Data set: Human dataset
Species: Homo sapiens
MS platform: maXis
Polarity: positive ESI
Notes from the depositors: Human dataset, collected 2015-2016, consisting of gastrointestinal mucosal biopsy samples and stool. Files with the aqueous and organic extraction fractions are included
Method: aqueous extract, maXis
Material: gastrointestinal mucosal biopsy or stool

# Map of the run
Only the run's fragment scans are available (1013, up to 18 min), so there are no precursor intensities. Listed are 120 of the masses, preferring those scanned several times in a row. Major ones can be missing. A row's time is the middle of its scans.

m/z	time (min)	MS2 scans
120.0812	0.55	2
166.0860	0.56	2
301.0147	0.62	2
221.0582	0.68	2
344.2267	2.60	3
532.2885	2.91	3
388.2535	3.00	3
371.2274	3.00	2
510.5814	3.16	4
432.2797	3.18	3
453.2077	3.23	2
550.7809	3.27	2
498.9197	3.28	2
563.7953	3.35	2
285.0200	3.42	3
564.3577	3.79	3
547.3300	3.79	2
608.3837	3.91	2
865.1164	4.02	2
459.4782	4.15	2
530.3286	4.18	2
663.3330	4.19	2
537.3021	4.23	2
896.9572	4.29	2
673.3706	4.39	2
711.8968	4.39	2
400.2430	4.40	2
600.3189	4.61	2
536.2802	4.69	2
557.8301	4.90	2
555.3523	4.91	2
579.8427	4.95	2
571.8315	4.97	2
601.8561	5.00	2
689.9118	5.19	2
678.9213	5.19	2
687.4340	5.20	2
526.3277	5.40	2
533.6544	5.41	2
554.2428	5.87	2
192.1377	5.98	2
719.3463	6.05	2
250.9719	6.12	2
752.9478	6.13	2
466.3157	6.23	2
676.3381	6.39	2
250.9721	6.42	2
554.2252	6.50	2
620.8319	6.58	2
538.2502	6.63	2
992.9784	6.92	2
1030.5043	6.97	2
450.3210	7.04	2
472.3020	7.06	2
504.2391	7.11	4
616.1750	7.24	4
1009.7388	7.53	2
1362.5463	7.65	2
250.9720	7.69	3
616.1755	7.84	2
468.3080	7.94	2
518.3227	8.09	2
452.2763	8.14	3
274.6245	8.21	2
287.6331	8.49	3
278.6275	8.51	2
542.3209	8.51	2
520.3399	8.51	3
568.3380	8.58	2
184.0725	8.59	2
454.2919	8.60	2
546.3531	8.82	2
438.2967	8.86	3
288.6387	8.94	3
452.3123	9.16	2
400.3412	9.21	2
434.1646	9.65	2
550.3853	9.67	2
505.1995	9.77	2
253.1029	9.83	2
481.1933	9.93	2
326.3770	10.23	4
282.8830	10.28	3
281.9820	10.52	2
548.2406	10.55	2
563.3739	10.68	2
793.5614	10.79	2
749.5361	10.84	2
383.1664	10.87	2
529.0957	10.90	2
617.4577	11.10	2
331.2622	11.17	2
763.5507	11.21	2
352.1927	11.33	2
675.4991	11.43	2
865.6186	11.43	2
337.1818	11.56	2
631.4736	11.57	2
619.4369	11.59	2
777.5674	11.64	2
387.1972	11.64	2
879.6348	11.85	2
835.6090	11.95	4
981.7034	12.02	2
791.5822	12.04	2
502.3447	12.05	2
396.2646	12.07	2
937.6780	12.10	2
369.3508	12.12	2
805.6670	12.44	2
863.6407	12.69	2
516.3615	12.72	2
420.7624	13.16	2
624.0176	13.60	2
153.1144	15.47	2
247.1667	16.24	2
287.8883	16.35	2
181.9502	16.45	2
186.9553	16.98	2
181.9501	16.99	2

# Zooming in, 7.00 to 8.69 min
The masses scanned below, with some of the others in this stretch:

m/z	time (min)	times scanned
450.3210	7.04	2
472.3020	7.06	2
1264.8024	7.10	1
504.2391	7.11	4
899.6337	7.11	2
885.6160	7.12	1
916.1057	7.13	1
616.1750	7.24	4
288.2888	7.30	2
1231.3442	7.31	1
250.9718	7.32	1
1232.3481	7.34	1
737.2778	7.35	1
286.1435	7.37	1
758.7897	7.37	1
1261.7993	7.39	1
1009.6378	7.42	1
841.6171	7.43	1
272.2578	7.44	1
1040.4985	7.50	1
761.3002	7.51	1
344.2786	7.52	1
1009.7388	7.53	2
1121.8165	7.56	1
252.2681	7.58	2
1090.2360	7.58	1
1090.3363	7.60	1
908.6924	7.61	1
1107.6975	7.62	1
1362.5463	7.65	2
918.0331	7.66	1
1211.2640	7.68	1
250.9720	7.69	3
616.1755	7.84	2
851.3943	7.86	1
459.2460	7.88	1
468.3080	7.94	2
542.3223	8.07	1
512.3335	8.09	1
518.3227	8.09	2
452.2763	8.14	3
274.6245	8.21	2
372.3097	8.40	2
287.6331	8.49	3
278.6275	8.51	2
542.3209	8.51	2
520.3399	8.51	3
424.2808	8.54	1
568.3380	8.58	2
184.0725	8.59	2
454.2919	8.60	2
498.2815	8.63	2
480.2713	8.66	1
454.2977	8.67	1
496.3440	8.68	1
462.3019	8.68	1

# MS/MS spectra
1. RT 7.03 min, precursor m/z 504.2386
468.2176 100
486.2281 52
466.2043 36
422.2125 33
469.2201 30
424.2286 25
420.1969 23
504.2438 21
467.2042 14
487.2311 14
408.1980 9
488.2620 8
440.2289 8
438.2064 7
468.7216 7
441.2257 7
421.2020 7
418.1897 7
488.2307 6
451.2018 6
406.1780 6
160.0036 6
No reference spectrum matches. Formula: undetermined. Mass differences fit H2O to 486.2281, 2 H2O to 468.2176.

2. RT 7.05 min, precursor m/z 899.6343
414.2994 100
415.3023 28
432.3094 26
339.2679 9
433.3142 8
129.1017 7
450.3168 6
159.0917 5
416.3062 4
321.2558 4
Ion formula C52H87N2O10+; adduct and structure open. Class: Steroids and steroid derivatives.
Peak formulas, by exact mass:
- 129.1017 C6H13N2O+
- 159.0917 C10H11N2+
- 321.2558 C24H33+
- 339.2679 C24H35O+
- 414.2994 C26H40NO3+
- 432.3094 C26H42NO4+

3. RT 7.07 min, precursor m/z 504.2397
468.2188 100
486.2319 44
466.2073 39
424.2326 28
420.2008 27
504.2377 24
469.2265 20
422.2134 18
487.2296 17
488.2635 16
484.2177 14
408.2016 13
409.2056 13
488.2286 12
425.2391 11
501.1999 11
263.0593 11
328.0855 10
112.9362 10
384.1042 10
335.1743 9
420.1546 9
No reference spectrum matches. Candidate ion formulas, none certain: C23H38NO11+, score 0.42. Mass differences fit 2 H2O to 468.2188.

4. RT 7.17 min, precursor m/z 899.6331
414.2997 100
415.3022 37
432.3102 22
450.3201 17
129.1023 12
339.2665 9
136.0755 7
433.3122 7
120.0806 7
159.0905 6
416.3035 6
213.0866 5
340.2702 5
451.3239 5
Ion formula C52H87N2O10+; adduct and structure open. Class: Steroids and steroid derivatives.
Peak formulas, by exact mass:
- 120.0806 C8H10N+
- 129.1023 C6H13N2O+
- 136.0755 C8H10NO+
- 159.0905 C10H11N2+
- 213.0866 C9H13N2O4+
- 339.2665 C24H35O+
- 414.2997 C26H40NO3+
- 432.3102 C26H42NO4+
- 450.3201 C26H44NO5+

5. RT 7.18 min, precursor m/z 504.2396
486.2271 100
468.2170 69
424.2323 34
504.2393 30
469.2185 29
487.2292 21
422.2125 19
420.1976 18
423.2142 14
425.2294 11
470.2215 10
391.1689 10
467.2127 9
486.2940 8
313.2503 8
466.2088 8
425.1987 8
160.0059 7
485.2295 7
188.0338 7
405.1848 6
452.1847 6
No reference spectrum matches. Candidate ion formulas, none certain: C27H38NO6S+, score 0.37. Mass differences fit H2O to 486.2271, 2 H2O to 468.2170.

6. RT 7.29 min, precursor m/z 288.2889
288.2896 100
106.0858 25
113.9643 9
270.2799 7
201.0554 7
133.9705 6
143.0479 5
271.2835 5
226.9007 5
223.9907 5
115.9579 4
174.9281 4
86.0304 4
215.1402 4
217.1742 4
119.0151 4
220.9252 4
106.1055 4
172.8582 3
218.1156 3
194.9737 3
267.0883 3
Tentative composition C17H38NO2+.

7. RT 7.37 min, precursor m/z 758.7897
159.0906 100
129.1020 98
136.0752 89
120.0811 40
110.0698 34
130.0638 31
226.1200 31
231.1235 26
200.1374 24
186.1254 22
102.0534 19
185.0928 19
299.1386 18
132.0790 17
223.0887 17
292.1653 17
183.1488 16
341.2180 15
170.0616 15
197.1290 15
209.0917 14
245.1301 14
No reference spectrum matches. Formula: undetermined. By mass alone: 120.0811 C8H10N+, 102.0534 C4H8NO2+.

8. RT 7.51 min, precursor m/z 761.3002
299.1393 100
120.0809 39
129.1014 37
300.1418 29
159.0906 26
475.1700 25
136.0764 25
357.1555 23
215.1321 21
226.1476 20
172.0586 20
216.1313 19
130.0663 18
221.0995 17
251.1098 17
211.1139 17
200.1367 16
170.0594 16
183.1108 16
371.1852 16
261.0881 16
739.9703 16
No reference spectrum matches. Formula: undetermined. By mass alone: 136.0764 C8H10NO+, 120.0809 C8H10N+.

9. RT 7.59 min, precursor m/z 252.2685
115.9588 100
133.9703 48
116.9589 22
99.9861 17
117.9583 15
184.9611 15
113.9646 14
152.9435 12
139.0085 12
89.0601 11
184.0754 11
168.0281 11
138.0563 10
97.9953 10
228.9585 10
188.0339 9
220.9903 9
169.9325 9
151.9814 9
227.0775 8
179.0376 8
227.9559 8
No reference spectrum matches. Formula: undetermined.

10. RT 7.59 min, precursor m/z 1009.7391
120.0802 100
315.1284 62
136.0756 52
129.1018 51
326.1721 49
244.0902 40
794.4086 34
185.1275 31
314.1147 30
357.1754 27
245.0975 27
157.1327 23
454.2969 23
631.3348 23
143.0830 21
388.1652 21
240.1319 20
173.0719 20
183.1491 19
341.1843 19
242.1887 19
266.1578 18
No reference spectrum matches. Formula: undetermined. By mass alone: 120.0802 C8H10N+.

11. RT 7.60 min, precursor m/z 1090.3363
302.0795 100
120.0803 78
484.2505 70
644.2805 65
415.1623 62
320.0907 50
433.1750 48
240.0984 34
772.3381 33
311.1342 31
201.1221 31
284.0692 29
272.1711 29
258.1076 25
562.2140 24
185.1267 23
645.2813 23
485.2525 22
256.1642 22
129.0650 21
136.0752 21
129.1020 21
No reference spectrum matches. Formula: undetermined. By mass alone: 129.0650 C5H9N2O2+, 120.0803 C8H10N+.

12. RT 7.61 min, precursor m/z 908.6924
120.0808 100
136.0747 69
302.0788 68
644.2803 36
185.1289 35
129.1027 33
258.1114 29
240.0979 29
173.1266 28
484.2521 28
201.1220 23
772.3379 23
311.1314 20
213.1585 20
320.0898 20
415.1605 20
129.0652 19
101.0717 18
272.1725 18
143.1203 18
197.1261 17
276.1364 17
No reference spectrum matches. Formula: undetermined. By mass alone: 129.1027 C6H13N2O+, 120.0808 C8H10N+, 101.0717 C4H9N2O+.

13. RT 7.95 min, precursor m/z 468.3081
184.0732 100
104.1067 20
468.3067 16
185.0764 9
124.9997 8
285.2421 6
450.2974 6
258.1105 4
Fragments are those of a lysophosphatidylcholine. Mass fits LPC 14:0, C22H46NO7P, as [M+H]+. Branching and the place of the chain on the backbone are not determined.
Peak formulas, by exact mass:
- 104.1067 C5H14NO+
- 124.9997 C2H6O4P+
- 184.0732 C5H15NO4P+
- 258.1105 C8H21NO6P+
- 285.2421 C17H33O3+
- 450.2974 C22H45NO6P+
- 468.3067 precursor

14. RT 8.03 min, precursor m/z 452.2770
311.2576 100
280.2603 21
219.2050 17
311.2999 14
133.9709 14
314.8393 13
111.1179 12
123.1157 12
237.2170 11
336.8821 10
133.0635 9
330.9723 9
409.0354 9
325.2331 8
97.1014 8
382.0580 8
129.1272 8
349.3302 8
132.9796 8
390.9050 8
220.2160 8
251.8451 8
[M+H]+ of LPE 16:1, C21H42NO7P (rule-based lipid annotation). Double-bond position and branching are not determined.
Peak formulas, by exact mass:
- 97.1014 C7H13+
- 123.1157 C9H15+
- 129.1272 C8H17O+
- 133.0635 C9H9O+
- 311.2576 C19H35O3+

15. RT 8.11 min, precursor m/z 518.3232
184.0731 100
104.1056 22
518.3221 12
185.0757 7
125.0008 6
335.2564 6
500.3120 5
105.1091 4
[M+H]+ of LPC 18:3, C26H48NO7P (rule-based lipid annotation). Double-bond position and branching are not determined.
Peak formulas, by exact mass:
- 104.1056 C5H14NO+
- 184.0731 C5H15NO4P+
- 335.2564 C21H35O3+
- 500.3120 C26H47NO6P+
- 518.3221 precursor

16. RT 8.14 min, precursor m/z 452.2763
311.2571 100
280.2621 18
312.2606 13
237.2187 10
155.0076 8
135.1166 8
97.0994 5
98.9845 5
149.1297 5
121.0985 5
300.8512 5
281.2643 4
LPE 16:1, C21H42NO7P, [M+H]+; lysophosphatidylethanolamine by its class-specific fragments.
Peak formulas, by exact mass:
- 98.9845 H4O4P+
- 135.1166 C10H15+
- 280.2621 C18H34NO+
- 311.2571 C19H35O3+

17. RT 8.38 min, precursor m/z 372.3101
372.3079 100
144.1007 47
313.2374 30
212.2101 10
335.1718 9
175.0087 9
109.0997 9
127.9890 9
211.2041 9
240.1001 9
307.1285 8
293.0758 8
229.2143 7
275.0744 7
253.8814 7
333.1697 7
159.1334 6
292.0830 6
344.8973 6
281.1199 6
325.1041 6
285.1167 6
Ion formula C21H42NO4+; adduct and structure open.

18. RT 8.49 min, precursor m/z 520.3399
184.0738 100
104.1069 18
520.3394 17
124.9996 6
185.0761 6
lysophosphatidylcholine; LPC 18:2; C26H50NO7P; [M+H]+. Double-bond position and branching are not determined.
Peak formulas, by exact mass:
- 104.1069 C5H14NO+
- 124.9996 C2H6O4P+
- 520.3394 precursor

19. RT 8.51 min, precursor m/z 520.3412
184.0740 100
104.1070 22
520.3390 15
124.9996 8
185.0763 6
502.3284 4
Level 3: LPC 18:2 | C26H50NO7P | [M+H]+. Double-bond position and branching are not determined.
Peak formulas, by exact mass:
- 104.1070 C5H14NO+
- 124.9996 C2H6O4P+
- 502.3284 C26H49NO6P+
- 520.3390 precursor

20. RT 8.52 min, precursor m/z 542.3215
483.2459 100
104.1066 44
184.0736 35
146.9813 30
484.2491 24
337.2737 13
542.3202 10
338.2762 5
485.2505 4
Comes out with scan 18, and together they fit one molecule, C26H50NO7P, as [M+H]+ there and [M+Na]+ here. So this ion is probably C26H50NNaO7P+.
Peak formulas, by exact mass:
- 104.1066 C5H14NO+
- 146.9813 C2H5NaO4P+
- 337.2737 C21H37O3+
- 483.2459 C23H41NaO7P+
- 542.3202 precursor

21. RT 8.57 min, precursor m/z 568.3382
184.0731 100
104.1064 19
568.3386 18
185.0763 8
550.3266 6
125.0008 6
Level 3: LPC 22:6 | C30H50NO7P | [M+H]+. The chain is known only by its carbons and double bonds.
Peak formulas, by exact mass:
- 104.1064 C5H14NO+
- 184.0731 C5H15NO4P+
- 550.3266 C30H49NO6P+
- 568.3386 precursor

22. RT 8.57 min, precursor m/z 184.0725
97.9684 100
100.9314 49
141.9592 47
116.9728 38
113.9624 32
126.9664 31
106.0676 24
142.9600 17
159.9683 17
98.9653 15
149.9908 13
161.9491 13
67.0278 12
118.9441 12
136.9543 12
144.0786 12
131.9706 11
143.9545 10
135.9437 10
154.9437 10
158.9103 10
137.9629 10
Ion formula C5H15NO4P+; adduct and structure open. May be an in-source fragment. Some main peaks are unassigned, so the spectrum may be mixed.

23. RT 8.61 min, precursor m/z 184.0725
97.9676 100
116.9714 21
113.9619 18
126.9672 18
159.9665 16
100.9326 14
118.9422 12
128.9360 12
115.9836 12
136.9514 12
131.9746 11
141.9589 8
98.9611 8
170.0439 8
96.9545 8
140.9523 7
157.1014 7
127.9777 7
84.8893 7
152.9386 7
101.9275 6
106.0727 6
Ion formula C5H15NO4P+; adduct and structure open. May be an in-source fragment. Some main peaks are unassigned, so the spectrum may be mixed.

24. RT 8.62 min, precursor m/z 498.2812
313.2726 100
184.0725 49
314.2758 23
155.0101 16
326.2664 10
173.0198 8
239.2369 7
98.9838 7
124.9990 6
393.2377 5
[M+H]+ of LPS 16:0, C22H44NO9P.
Peak formulas, by exact mass:
- 98.9838 H4O4P+
- 124.9990 C2H6O4P+
- 155.0101 C3H8O5P+
- 173.0198 C3H10O6P+
- 184.0725 C5H15NO4P+
- 239.2369 C16H31O+
- 313.2726 C19H37O3+
- 326.2664 C19H36NO3+
- 393.2377 C19H38O6P+

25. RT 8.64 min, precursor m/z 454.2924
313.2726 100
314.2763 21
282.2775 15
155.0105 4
Fragments are those of a lysophosphatidylethanolamine. Mass fits LPE 16:0, C21H44NO7P, as [M+H]+. The spectrum gives chain length, not branching or attachment site.
Peak formulas, by exact mass:
- 155.0105 C3H8O5P+
- 282.2775 C18H36NO+
- 313.2726 C19H37O3+

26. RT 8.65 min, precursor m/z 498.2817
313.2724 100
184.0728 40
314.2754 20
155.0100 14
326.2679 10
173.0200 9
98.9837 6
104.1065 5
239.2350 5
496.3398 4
[M+H]+ of LPS 16:0, C22H44NO9P.
Peak formulas, by exact mass:
- 98.9837 H4O4P+
- 104.1065 C5H14NO+
- 155.0100 C3H8O5P+
- 173.0200 C3H10O6P+
- 184.0728 C5H15NO4P+
- 239.2350 C16H31O+
- 313.2724 C19H37O3+
- 326.2679 C19H36NO3+

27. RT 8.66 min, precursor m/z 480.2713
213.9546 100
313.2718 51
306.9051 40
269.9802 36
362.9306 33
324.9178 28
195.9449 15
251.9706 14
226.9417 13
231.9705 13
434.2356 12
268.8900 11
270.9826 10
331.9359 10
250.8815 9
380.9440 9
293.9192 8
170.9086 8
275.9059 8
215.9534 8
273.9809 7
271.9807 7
Tentative composition C22H43NO8P+. Some main peaks are unassigned, so the spectrum may be mixed.

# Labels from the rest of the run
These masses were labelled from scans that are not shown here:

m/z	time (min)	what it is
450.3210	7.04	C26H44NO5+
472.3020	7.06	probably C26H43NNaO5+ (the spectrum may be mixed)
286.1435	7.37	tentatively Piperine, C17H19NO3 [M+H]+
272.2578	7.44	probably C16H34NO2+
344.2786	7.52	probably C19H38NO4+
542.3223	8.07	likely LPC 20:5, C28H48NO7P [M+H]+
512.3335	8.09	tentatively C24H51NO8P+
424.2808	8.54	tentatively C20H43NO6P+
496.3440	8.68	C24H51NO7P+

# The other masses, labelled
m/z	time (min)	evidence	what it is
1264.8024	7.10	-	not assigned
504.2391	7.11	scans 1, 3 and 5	not assigned
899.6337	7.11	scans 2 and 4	C52H87N2O10+
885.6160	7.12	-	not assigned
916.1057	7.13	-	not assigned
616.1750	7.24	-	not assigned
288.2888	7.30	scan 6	tentatively C17H38NO2+
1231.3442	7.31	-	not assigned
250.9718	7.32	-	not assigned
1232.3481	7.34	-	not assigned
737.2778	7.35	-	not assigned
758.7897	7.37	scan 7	not assigned
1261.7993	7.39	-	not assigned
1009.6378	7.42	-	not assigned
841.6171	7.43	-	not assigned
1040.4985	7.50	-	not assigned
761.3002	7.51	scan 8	not assigned
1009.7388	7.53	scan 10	not assigned
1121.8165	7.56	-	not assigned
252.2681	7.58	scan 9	not assigned
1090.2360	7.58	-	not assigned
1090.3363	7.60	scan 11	not assigned
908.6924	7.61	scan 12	not assigned
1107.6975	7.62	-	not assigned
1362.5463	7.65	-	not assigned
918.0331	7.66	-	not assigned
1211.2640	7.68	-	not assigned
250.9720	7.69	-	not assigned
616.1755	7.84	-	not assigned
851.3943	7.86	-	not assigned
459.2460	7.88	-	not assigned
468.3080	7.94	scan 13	LPC 14:0, C22H46NO7P [M+H]+
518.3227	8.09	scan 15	LPC 18:3, C26H48NO7P [M+H]+
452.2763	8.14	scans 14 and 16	LPE 16:1, C21H42NO7P [M+H]+
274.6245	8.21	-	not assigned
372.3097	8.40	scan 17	probably C21H42NO4+
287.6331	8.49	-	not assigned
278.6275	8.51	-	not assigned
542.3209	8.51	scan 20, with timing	probably [M+Na]+ of the molecule that gives 520.3399 (LPC 18:2)
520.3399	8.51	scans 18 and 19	LPC 18:2, C26H50NO7P [M+H]+
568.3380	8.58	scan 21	LPC 22:6, C30H50NO7P [M+H]+
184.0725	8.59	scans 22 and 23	probably C5H15NO4P+ (the spectrum may be mixed)
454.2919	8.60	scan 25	LPE 16:0, C21H44NO7P [M+H]+
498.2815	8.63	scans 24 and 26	LPS 16:0, C22H44NO9P [M+H]+
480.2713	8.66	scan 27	tentatively C22H43NO8P+ (the spectrum may be mixed)
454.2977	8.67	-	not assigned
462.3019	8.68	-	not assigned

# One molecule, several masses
- At 8.51 min, 2 masses probably come from one molecule, LPC 18:2 (C26H50NO7P): 520.3399 [M+H]+ and 542.3209 [M+Na]+.